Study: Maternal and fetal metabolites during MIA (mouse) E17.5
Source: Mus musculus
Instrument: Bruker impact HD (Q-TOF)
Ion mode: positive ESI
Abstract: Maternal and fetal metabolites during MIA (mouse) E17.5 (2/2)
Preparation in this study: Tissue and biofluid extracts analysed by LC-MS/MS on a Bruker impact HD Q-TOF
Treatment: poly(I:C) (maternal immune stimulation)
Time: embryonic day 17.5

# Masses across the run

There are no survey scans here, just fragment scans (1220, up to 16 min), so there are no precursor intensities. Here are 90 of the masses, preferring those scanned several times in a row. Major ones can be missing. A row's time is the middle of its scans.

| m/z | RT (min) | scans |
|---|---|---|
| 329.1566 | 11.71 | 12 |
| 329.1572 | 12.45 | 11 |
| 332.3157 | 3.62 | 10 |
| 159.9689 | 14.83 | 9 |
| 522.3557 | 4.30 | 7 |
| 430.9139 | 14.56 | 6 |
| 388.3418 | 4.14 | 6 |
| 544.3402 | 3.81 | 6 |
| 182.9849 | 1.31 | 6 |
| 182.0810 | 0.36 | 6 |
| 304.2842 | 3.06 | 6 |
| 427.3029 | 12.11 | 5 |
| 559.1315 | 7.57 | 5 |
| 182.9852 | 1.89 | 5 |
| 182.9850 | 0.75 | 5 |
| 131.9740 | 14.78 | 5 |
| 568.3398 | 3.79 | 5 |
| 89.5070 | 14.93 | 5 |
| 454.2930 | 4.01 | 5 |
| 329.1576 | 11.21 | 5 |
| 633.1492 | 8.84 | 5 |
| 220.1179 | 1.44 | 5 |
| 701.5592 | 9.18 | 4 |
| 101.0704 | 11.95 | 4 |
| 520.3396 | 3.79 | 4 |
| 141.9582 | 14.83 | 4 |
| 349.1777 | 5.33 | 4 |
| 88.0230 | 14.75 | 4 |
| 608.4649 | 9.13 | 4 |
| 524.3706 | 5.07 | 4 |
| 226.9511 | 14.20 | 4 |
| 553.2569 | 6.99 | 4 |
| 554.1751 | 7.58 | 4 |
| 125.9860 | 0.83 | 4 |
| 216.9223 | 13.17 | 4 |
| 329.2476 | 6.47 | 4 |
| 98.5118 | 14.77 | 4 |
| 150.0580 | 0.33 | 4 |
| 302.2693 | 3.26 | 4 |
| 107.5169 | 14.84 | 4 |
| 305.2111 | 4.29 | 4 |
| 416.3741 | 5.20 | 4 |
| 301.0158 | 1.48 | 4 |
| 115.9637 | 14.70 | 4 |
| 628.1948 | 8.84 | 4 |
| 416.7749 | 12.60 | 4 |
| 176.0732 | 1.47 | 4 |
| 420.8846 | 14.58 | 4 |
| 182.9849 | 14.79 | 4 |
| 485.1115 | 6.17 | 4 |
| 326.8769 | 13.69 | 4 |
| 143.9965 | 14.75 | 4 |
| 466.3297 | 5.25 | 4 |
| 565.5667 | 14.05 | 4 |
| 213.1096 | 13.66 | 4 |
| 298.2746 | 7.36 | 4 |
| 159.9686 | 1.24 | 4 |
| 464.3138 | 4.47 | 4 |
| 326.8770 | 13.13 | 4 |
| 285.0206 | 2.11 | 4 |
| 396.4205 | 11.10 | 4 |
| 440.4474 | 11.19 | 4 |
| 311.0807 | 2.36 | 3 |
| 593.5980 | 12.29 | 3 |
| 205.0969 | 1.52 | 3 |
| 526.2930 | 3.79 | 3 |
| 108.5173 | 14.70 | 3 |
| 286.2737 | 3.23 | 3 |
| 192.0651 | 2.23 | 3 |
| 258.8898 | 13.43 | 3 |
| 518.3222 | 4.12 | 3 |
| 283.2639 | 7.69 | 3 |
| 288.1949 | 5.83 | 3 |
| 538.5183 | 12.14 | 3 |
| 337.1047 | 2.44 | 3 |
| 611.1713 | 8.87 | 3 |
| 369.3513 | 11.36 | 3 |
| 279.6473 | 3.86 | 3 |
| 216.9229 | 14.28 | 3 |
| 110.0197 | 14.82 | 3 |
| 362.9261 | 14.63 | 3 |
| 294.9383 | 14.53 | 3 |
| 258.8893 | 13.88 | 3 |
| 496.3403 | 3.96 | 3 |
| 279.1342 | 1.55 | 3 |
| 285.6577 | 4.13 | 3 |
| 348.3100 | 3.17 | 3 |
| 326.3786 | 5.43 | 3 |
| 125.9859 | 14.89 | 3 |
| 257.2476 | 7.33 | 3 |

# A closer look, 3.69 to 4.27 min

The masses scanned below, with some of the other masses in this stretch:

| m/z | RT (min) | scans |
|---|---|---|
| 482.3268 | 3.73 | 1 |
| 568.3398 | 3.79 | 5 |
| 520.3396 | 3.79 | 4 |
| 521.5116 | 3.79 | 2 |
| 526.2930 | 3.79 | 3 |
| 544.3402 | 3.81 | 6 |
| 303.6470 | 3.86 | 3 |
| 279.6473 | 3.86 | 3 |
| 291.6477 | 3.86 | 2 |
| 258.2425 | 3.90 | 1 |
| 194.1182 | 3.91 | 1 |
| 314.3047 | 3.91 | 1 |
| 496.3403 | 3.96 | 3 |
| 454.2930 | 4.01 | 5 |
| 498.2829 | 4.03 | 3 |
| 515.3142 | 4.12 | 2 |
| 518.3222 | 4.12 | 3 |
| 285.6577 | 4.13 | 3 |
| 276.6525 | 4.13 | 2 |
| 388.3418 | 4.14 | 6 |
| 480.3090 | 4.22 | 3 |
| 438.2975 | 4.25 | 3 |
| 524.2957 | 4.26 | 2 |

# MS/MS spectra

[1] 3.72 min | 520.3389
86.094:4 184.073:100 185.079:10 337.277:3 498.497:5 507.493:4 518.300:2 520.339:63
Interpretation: Likely formula C26H50NO7P ([M+H]+, ion C26H51NO7P+). Likely class: Glycerophospholipids. This scan alone may not settle the call.
Fragment ions: m/z 184.073 C5H15NO4P+; m/z 520.339 C26H51NO7P+ (precursor)

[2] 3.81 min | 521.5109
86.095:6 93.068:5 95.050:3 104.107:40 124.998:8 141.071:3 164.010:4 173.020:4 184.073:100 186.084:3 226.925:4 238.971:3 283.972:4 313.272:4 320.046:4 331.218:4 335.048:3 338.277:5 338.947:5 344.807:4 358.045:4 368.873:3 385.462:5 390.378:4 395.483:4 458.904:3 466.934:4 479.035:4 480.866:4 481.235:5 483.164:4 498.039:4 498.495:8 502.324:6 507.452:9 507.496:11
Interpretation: By mass alone: 104.107 C5H14NO+, 86.095 C5H12N+. Possible markers: 104.107 (choline).

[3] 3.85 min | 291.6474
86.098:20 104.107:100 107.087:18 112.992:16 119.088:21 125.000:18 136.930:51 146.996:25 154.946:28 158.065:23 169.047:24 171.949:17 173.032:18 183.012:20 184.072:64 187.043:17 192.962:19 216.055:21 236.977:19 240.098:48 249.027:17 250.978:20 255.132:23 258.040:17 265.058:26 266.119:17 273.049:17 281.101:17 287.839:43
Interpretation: Unassigned.

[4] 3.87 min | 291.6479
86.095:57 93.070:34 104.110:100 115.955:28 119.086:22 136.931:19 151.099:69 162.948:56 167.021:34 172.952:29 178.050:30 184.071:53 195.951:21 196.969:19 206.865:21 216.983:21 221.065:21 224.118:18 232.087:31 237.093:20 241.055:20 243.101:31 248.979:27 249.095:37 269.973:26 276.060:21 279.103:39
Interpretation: Unassigned.

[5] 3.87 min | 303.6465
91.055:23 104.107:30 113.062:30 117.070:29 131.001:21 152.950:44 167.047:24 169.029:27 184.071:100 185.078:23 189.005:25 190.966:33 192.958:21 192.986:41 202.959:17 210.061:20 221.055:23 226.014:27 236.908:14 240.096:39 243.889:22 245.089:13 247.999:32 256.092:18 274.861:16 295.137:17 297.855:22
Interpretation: By mass alone: 91.055 C7H7+. Possible markers: 91.055 (benzyl or tropylium).

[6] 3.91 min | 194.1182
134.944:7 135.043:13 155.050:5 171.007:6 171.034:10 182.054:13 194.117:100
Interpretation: Ion formula probably C11H16NO2+.

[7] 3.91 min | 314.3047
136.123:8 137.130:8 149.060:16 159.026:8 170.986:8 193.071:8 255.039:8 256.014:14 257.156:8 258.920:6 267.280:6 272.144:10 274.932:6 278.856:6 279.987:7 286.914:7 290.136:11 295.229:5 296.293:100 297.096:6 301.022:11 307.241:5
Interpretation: Ion formula probably C19H40NO2+.
Fragment ions: m/z 296.293 C19H38NO+

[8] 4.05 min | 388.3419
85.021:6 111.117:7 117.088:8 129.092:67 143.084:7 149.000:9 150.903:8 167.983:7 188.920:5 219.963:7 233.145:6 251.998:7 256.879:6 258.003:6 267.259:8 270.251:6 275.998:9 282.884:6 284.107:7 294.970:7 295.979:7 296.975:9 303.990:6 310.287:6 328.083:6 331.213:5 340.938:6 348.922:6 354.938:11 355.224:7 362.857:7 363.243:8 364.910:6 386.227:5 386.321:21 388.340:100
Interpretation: Ion formula probably C22H46NO4+.

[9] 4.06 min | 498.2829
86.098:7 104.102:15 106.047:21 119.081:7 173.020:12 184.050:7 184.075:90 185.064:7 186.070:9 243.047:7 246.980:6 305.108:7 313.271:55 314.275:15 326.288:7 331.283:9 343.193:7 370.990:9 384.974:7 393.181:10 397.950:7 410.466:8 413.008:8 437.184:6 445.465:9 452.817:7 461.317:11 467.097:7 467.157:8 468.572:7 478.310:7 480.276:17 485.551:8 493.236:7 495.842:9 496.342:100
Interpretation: Ion formula probably C22H45NO9P+.

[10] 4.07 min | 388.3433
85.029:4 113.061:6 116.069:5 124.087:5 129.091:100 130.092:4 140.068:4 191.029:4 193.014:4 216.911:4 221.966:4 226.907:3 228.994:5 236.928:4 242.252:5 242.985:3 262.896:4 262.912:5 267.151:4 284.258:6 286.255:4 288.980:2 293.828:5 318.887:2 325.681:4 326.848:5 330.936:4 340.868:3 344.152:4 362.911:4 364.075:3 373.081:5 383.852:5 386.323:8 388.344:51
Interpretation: Candidate ion formulas, none certain: C22H46NO4+ 0.20.

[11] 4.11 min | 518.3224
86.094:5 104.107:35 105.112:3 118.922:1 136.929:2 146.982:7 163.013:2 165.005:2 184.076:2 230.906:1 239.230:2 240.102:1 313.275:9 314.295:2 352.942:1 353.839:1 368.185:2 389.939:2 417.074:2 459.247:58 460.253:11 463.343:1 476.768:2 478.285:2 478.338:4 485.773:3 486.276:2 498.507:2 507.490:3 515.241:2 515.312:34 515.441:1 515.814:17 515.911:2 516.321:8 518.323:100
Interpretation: Likely the lipid LPC 16:0 (C24H50NO7P, [M+Na]+).
Fragment ions: m/z 104.107 C5H14NO+; m/z 146.982 C2H5NaO4P+; m/z 313.275 C19H37O3+; m/z 459.247 C21H41NaO7P+; m/z 518.323 C24H50NNaO7P+ (precursor)

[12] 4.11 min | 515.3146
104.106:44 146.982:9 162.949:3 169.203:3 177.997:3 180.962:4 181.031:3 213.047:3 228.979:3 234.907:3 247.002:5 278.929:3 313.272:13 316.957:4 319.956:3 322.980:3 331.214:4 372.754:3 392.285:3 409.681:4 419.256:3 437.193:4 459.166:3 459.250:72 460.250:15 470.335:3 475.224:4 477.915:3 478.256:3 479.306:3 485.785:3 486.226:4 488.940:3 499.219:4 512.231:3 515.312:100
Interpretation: Losses from the precursor: C4H8 to 459.250. By mass alone: 104.106 C5H14NO+. Possible markers: 104.106 (choline).

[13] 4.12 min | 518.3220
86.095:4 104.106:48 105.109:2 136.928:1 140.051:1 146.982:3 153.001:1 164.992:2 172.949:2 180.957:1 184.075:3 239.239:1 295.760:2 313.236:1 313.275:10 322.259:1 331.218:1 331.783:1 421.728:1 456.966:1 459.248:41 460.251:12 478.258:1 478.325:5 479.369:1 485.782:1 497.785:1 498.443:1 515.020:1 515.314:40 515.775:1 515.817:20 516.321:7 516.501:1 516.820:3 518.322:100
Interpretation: Likely the lipid LPC 16:0 (C24H50NO7P, [M+Na]+).
Fragment ions: m/z 104.106 C5H14NO+; m/z 146.982 C2H5NaO4P+; m/z 184.075 C12H10NO+; m/z 313.275 C19H37O3+; m/z 459.248 C21H41NaO7P+; m/z 518.322 C24H50NNaO7P+ (precursor)

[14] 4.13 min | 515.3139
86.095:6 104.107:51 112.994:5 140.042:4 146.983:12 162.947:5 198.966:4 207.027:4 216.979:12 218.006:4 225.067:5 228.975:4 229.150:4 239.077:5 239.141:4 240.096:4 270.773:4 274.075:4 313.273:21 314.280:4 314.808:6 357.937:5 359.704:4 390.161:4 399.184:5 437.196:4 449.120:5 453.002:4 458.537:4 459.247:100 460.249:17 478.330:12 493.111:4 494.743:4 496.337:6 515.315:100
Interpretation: By mass alone: 104.107 C5H14NO+, 86.095 C5H12N+. Possible markers: 104.107 (choline).

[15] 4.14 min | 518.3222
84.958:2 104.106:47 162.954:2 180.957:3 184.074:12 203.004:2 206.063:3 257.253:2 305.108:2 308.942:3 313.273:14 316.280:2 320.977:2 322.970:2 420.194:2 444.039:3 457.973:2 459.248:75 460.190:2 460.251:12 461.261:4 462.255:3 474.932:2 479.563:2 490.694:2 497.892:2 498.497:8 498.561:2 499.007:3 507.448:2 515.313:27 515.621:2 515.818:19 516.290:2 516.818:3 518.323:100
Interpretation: Likely the lipid LPC 16:0 (C24H50NO7P, [M+Na]+).
Fragment ions: m/z 104.106 C5H14NO+; m/z 313.273 C19H37O3+; m/z 459.248 C21H41NaO7P+; m/z 461.261 C21H43NaO7P+; m/z 518.323 C24H50NNaO7P+ (precursor)

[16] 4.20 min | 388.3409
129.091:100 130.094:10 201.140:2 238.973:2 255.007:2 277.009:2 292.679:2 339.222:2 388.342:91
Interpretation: Candidate ion formulas, none certain: C22H46NO4+ 0.13.

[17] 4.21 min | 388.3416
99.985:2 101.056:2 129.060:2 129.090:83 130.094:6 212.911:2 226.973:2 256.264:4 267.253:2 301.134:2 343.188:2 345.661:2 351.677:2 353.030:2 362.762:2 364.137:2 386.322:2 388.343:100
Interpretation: Candidate ion formulas, none certain: C22H46NO4+ 0.22.

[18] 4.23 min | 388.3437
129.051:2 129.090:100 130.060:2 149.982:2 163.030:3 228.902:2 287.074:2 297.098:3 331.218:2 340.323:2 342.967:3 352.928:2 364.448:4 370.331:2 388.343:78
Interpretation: Candidate ion formulas, none certain: C22H46NO4+ 0.67. If right, neutral C22H45NO4, [M+H]+.

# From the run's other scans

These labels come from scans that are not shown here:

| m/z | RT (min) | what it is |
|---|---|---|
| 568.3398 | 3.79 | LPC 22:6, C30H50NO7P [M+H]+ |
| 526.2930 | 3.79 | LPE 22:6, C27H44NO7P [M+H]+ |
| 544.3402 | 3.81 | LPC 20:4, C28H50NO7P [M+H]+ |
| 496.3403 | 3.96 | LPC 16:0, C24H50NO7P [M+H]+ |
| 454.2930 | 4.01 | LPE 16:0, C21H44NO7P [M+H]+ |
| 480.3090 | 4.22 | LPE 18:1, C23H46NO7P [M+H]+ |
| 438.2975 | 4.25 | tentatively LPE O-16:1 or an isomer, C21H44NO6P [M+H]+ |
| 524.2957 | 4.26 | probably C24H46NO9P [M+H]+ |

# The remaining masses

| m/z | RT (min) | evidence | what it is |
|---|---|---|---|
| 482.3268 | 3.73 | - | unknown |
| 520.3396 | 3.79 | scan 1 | probably C26H50NO7P [M+H]+ |
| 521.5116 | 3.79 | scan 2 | unknown |
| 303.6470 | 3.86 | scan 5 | unknown |
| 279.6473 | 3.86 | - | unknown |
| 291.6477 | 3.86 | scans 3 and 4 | unknown |
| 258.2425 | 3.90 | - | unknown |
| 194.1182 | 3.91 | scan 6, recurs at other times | tentatively C11H16NO2+ (perhaps background, or a peak's tail) |
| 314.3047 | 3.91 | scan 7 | tentatively C19H40NO2+ |
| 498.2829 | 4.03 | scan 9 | tentatively C22H45NO9P+ |
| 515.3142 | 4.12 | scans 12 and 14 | unknown |
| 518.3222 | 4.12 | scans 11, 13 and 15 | likely LPC 16:0, C24H50NO7P [M+Na]+ |
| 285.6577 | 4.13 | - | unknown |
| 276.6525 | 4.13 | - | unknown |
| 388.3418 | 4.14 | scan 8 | tentatively C22H46NO4+ |